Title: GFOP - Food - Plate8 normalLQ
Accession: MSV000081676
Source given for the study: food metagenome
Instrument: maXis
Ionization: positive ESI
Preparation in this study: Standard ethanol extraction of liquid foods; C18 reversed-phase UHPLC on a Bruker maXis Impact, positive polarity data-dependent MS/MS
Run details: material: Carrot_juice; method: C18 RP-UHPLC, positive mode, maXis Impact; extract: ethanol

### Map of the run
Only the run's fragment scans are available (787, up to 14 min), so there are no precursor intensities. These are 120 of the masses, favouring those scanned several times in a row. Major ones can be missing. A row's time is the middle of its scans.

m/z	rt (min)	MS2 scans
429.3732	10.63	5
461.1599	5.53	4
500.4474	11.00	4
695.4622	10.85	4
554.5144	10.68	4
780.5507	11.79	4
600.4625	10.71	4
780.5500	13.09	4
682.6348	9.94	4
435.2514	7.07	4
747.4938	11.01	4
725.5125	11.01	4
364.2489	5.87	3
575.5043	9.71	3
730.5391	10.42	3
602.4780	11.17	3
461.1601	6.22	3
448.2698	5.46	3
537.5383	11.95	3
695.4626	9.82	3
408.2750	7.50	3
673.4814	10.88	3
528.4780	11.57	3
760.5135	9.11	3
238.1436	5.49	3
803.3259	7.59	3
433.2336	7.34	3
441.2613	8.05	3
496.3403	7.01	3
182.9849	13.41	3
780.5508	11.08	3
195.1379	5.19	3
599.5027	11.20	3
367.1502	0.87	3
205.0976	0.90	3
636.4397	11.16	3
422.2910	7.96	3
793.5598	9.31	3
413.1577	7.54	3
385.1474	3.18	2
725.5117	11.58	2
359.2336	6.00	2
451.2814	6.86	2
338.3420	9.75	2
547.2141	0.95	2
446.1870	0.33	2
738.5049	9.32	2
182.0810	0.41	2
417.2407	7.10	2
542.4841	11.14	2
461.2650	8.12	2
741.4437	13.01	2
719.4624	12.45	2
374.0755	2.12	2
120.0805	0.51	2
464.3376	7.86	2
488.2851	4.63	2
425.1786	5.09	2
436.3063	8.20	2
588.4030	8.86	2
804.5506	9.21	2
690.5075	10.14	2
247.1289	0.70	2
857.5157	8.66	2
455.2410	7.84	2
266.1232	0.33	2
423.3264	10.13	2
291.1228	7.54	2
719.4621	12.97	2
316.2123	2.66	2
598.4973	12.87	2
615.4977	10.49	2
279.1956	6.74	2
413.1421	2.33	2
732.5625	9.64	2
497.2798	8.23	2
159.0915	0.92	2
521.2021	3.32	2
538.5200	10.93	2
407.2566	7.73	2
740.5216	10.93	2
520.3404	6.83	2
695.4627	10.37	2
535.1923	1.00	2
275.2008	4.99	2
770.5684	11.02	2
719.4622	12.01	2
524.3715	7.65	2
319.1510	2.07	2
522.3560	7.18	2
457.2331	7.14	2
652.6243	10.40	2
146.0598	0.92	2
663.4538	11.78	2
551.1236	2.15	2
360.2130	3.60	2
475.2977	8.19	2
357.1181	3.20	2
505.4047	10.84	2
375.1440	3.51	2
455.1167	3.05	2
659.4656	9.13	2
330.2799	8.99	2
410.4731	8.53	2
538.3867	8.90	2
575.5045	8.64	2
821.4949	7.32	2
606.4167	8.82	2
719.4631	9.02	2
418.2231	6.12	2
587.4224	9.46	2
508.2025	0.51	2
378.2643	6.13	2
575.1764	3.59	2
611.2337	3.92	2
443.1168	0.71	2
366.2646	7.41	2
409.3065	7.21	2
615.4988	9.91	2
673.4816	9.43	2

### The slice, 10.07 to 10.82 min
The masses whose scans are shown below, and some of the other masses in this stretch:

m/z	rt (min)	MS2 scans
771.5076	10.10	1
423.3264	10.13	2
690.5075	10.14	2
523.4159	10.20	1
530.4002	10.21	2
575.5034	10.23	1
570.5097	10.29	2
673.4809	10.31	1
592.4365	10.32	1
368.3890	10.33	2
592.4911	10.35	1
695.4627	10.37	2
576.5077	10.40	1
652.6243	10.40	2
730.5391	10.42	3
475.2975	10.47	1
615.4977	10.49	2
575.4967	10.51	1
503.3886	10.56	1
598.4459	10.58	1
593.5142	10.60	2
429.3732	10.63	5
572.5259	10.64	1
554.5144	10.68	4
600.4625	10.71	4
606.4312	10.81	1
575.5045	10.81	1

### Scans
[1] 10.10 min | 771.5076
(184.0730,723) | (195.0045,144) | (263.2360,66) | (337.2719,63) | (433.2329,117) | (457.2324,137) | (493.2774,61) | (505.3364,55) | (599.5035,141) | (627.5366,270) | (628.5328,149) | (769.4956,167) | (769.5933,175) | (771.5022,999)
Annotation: Formula: undetermined. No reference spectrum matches.

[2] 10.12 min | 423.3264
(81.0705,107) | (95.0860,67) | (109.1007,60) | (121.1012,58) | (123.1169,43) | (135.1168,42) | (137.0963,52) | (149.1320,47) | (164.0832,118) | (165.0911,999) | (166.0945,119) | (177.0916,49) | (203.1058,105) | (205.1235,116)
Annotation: Tentative composition C29H43O2+. Likely class: Prenol lipids.
Peaks: 203.1058: C13H15O2+; 177.0916: C11H13O2+; 165.0911: C10H13O2+; 164.0832: C10H12O2+•; 149.1320: C11H17+; 137.0963: C9H13O+; 135.1168: C10H15+; 123.1169: C9H15+; 121.1012: C9H13+; 109.1007: C8H13+; 95.0860: C7H11+; 81.0705: C6H9+
Ranked candidates: Vatiquinone, CC(C)=CCCC(C)=CCCC(C)=CCCC(C)(O)CCC1=C(C)C(=O)C(C)=C(C)C1=O as [M+H-H2O]+ 0.07; CC(C=CC1C(C)CCCC1(C)C)=CC=CC1(C)CCc2c(C)c(O)c(C)c(C)c2O1 as [M+H]+ 0.06; CC(C)=CCCC(C)=CCCC(C)=CC=CC1(C)CCc2c(C)c(O)c(C)c(C)c2O1 as [M+H]+ (in silico) 0.04; none of these 0.83

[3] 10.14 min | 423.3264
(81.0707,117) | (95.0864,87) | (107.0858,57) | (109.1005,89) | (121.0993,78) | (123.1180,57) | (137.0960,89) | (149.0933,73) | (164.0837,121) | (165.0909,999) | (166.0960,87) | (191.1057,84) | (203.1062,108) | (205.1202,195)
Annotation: Tentative composition C29H43O2+. Likely class: Prenol lipids.
Peaks: 203.1062: C13H15O2+; 191.1057: C12H15O2+; 165.0909: C10H13O2+; 164.0837: C10H12O2+•; 137.0960: C9H13O+; 109.1005: C8H13+; 107.0858: C8H11+; 95.0864: C7H11+; 81.0707: C6H9+
Ranked candidates: Vatiquinone, CC(C)=CCCC(C)=CCCC(C)=CCCC(C)(O)CCC1=C(C)C(=O)C(C)=C(C)C1=O as [M+H-H2O]+ 0.07; CC(C=CC1C(C)CCCC1(C)C)=CC=CC1(C)CCc2c(C)c(O)c(C)c(C)c2O1 as [M+H]+ 0.06; CC(C)=CCCC(C)=CCCC(C)=CC=CC1(C)CCc2c(C)c(O)c(C)c(C)c2O1 as [M+H]+ (in silico) 0.04; none of these 0.83

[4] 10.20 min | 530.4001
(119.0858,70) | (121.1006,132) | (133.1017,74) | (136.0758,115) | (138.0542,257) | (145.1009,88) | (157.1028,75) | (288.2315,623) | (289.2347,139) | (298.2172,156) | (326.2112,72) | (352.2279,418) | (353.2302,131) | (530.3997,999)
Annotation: Tentative formulas, best first: C36H52NO2+ 0.64. If C36H52NO2+: peaks explained: 352.2279 C23H30NO2+, 326.2112 C21H28NO2+, 298.2172 C20H28NO+, 288.2315 C19H30NO+, 145.1009 C11H13+, 138.0542 C7H8NO2+, 136.0758 C8H10NO+, 133.1017 C10H13+, 121.1006 C9H13+, 119.0858 C9H11+. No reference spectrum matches.

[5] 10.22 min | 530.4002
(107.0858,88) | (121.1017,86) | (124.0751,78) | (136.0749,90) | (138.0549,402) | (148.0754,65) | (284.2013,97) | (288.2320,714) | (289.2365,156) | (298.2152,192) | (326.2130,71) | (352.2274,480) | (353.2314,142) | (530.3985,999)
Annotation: Fragments with one fitting formula: 138.0549 C7H8NO2+, 121.1017 C9H13+, 107.0858 C8H11+. Formula: undetermined. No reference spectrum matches.

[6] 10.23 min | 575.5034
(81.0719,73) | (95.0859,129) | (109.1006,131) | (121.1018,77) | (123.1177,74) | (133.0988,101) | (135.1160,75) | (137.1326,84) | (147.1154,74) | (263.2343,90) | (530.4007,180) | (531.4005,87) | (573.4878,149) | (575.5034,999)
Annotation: Tentative composition C37H67O4+.

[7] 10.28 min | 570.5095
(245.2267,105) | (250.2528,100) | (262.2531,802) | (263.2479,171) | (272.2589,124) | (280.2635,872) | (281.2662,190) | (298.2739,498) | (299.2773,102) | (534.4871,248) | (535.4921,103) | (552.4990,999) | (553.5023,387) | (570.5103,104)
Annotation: Ion C34H68NO5+, likely [M+H]+ of C34H67NO5; structure open.
Peaks: 570.5103: precursor; 552.4990: C34H66NO4+; 534.4871: C34H64NO3+; 298.2739: C18H36NO2+; 280.2635: C18H34NO+; 272.2589: C16H34NO2+; 262.2531: C18H32N+; 250.2528: C17H32N+; 245.2267: C18H29+

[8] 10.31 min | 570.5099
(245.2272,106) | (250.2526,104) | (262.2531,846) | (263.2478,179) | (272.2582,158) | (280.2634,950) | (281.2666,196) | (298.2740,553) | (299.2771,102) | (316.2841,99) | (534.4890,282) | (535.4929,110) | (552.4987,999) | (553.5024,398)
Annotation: Ion C34H68NO5+, likely [M+H]+ of C34H67NO5; structure open.
Peaks: 552.4987: C34H66NO4+; 534.4890: C34H64NO3+; 316.2841: C18H38NO3+; 298.2740: C18H36NO2+; 280.2634: C18H34NO+; 272.2582: C16H34NO2+; 262.2531: C18H32N+; 250.2526: C17H32N+; 245.2272: C18H29+

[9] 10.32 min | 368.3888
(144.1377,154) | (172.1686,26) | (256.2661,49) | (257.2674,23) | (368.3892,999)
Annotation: Ion C24H50NO+, likely [M+H]+ of C24H49NO; structure open.
Peaks: 368.3892: precursor; 172.1686: C10H22NO+; 144.1377: C8H18NO+
Ranked candidates for C24H49NO [M+H]+: N-hexadecyloctanamide, CCCCCCCCCCCCCCCCNC(=O)CCCCCCC 0.28; N-octylhexadecanamide, CCCCCCCCCCCCCCCC(=O)NCCCCCCCC 0.13; amylamine-C19:0, CCCCCCCCCCCCCCCCCCC(=O)NCCCCC 0.05; none of these 0.54

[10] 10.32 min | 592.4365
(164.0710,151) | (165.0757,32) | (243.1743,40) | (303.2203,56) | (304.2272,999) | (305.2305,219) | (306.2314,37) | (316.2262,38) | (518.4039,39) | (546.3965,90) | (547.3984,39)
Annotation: Tentative formulas, best first: C31H63NO7P+ 0.11. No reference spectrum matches.

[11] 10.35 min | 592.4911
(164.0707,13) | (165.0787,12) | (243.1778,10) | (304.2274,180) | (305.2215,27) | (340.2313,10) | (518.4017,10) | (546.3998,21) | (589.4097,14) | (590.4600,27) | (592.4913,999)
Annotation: Comes out with scan 7, and the two masses fit one molecule, C34H67NO5, as [M+H]+ there and [M+Na]+ here. Likely the lipid Cer 34:1;O4 (C34H67NO5, [M+Na]+). Another ion of the same compound would help confirm this.
Peaks: 592.4913: precursor; 304.2274: C19H30NO2+; 164.0707: C9H10NO2+

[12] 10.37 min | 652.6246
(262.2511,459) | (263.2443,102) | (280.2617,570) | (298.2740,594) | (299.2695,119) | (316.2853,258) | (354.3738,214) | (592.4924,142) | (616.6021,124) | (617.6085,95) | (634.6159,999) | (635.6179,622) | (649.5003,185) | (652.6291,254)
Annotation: Composition C41H82NO4+; not identified further.

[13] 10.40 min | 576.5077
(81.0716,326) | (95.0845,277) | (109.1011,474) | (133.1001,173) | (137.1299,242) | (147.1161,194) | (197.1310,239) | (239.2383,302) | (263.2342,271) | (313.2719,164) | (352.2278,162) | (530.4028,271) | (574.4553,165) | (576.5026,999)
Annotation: Fragments with one fitting formula: 147.1161 C11H15+, 109.1011 C8H13+. Formula: undetermined. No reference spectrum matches.

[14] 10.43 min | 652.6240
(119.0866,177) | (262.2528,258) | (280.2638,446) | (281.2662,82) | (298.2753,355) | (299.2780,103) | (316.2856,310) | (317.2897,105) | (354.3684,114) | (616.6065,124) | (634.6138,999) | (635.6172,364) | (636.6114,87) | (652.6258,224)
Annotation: Ion C41H82NO4+, likely [M+H]+ of C41H81NO4; structure open. A better scan would help confirm this.
Peaks: 652.6258: precursor; 634.6138: C41H80NO3+; 316.2856: C18H38NO3+; 280.2638: C18H34NO+; 262.2528: C18H32N+

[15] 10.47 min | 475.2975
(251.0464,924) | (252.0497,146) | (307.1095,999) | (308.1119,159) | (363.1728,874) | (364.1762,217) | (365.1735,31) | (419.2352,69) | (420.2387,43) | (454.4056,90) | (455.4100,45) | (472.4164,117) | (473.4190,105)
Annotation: Ion C28H44O4P+, likely [M+H]+ of C28H43O4P; structure open. Likely class: Organic phosphoric acids and derivatives.
Peaks: 419.2352: C24H36O4P+; 363.1728: C20H28O4P+; 307.1095: C16H20O4P+; 251.0464: C12H12O4P+

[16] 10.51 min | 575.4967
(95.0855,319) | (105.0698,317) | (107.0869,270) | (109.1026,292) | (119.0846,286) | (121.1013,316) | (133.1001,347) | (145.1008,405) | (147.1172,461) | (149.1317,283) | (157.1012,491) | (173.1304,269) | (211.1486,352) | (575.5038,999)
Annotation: Fragments with one fitting formula: 157.1012 C12H13+, 149.1317 C11H17+, 147.1172 C11H15+, 145.1008 C11H13+, 121.1013 C9H13+, 105.0698 C8H9+, 95.0855 C7H11+. Formula: undetermined. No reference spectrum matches.

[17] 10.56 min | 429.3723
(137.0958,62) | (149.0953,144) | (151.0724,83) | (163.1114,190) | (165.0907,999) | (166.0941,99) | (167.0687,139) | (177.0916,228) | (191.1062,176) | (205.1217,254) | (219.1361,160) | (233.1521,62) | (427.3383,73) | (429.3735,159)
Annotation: Ion C29H49O2+, likely [M+H]+ of C29H48O2; structure open. Likely class: Prenol lipids.
Peaks: 429.3735: precursor; 205.1217: C13H17O2+; 191.1062: C12H15O2+; 177.0916: C11H13O2+; 165.0907: C10H13O2+; 163.1114: C11H15O+; 149.0953: C10H13O+; 137.0958: C9H13O+

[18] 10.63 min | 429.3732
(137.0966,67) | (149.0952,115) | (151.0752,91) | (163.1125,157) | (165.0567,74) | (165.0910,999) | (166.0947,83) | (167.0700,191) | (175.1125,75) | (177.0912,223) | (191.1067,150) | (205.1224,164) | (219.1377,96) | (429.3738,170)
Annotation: Tentative composition C29H49O2+.
Peaks: 429.3738: precursor; 219.1377: C14H19O2+; 205.1224: C13H17O2+; 191.1067: C12H15O2+; 177.0912: C11H13O2+; 175.1125: C12H15O+; 165.0910: C10H13O2+; 163.1125: C11H15O+; 151.0752: C9H11O2+; 149.0952: C10H13O+; 137.0966: C9H13O+

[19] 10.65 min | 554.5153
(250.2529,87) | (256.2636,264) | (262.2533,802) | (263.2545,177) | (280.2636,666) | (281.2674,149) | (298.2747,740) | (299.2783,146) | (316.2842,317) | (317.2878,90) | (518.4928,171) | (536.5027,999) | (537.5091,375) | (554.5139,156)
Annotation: Composition C34H68NO4+; not identified further.
Peaks: 554.5139: precursor; 536.5027: C34H66NO3+; 518.4928: C34H64NO2+; 316.2842: C18H38NO3+; 298.2747: C18H36NO2+; 280.2636: C18H34NO+; 262.2533: C18H32N+; 256.2636: C16H34NO+; 250.2529: C17H32N+

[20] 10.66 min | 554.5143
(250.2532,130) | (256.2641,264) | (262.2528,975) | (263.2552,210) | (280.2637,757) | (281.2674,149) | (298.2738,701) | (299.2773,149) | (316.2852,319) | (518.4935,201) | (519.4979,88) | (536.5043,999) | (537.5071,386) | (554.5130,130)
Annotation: Composition C34H68NO4+; not identified further.
Peaks: 554.5130: precursor; 536.5043: C34H66NO3+; 518.4935: C34H64NO2+; 316.2852: C18H38NO3+; 298.2738: C18H36NO2+; 280.2637: C18H34NO+; 262.2528: C18H32N+; 256.2641: C16H34NO+; 250.2532: C17H32N+

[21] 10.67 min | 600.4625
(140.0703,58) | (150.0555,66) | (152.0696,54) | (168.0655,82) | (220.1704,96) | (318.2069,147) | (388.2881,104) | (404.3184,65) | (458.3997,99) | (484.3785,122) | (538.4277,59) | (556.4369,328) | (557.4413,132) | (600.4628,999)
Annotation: Fragments with one fitting formula: 168.0655 C8H10NO3+, 140.0703 C7H10NO2+. Formula: undetermined. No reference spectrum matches.

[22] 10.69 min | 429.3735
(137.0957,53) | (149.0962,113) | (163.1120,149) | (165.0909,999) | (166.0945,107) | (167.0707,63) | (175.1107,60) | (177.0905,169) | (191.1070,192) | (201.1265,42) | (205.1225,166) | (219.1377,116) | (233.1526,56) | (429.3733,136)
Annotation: Ion C29H49O2+, likely [M+H]+ of C29H48O2; structure open.
Peaks: 429.3733: precursor; 233.1526: C15H21O2+; 219.1377: C14H19O2+; 205.1225: C13H17O2+; 201.1265: C14H17O+; 191.1070: C12H15O2+; 177.0905: C11H13O2+; 175.1107: C12H15O+; 165.0909: C10H13O2+; 163.1120: C11H15O+; 149.0962: C10H13O+; 137.0957: C9H13O+

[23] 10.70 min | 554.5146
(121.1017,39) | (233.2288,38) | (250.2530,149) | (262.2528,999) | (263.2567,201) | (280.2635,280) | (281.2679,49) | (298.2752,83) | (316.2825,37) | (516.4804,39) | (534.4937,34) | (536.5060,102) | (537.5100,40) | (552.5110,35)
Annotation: A weak lead: Cer 34:1;O3, C34H67NO4, [M+H]+.
Peaks: 280.2635: C18H34NO+; 262.2528: C18H32N+; 250.2530: C17H32N+

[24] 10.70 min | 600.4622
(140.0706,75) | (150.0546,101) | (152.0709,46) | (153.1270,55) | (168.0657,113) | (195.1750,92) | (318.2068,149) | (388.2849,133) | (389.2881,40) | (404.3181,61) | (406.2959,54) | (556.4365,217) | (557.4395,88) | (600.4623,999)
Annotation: Fragments with one fitting formula: 168.0657 C8H10NO3+, 152.0709 C8H10NO2+, 140.0706 C7H10NO2+. Formula: undetermined. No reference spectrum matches.

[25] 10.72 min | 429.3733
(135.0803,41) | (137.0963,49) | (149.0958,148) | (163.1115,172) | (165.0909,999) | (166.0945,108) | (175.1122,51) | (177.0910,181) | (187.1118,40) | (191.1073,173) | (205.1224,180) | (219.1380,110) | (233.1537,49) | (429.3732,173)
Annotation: Ion C29H49O2+, likely [M+H]+ of C29H48O2; structure open.
Peaks: 429.3732: precursor; 233.1537: C15H21O2+; 219.1380: C14H19O2+; 205.1224: C13H17O2+; 191.1073: C12H15O2+; 187.1118: C13H15O+; 177.0910: C11H13O2+; 175.1122: C12H15O+; 165.0909: C10H13O2+; 163.1115: C11H15O+; 149.0958: C10H13O+; 137.0963: C9H13O+; 135.0803: C9H11O+

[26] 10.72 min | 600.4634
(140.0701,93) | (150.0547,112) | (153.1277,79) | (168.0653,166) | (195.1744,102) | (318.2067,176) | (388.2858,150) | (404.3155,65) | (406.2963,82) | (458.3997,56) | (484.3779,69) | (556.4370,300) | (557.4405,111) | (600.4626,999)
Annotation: Tentative formulas, best first: C37H62NO5+ 0.75. If C37H62NO5+: fragments: 556.4370 C35H58NO4+, 484.3779 C31H50NO3+, 458.3997 C30H52NO2+, 406.2963 C24H40NO4+, 404.3155 C25H42NO3+, 388.2858 C24H38NO3+, 318.2067 C19H28NO3+, 195.1744 C13H23O+, 168.0653 C8H10NO3+, 153.1277 C10H17O+, 150.0547 C8H8NO2+. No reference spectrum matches.

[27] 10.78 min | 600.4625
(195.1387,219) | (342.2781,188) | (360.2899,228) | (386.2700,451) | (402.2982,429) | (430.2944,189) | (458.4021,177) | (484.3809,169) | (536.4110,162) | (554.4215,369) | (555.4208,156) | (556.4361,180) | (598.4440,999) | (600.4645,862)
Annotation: Tentative composition C37H62NO5+.
Peaks: 600.4645: precursor; 556.4361: C35H58NO4+; 554.4215: C35H56NO4+; 536.4110: C35H54NO3+; 430.2944: C26H40NO4+; 402.2982: C25H40NO3+; 386.2700: C24H36NO3+; 360.2899: C23H38NO2+; 342.2781: C23H36NO+; 195.1387: C12H19O2+

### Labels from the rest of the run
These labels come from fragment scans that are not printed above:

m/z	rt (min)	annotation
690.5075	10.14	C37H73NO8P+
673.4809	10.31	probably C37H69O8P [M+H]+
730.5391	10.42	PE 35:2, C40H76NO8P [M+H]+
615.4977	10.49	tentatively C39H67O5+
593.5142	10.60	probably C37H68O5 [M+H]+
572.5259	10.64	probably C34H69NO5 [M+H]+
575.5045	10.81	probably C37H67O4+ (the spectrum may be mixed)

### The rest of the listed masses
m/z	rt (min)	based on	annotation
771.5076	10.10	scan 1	not assigned
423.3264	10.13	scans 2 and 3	tentatively C29H43O2+
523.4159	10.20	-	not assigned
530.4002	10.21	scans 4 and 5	not assigned
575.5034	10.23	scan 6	tentatively C37H67O4+
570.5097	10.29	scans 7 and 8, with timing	probably [M+H]+ of the molecule that gives 592.4911 (likely Cer 34:1;O4)
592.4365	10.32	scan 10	not assigned
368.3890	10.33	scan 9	probably C24H49NO [M+H]+
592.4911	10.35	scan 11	likely Cer 34:1;O4, C34H67NO5 [M+Na]+
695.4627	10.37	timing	probably [M+Na]+ of the molecule that gives 673.4809 (C37H69O8P)
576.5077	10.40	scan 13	not assigned
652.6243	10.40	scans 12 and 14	probably C41H81NO4 [M+H]+
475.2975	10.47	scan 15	probably C28H43O4P [M+H]+
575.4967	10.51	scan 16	not assigned
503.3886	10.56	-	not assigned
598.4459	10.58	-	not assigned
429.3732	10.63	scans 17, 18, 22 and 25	probably C29H48O2 [M+H]+
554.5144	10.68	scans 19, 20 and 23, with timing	tentatively Cer 34:1;O3, C34H67NO4 [M+H]+, though it may just be [M+H-H2O]+ of the molecule that gives 572.5259 (C34H69NO5)
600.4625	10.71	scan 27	tentatively C37H62NO5+
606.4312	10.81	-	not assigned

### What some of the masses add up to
- At 10.31 min, 2 masses probably come from one molecule, C37H69O8P: 673.4809 [M+H]+ and 695.4627 [M+Na]+.
- At 10.35 min, 2 masses probably come from one molecule, likely Cer 34:1;O4 (C34H67NO5): 592.4911 [M+Na]+ and 570.5097 [M+H]+.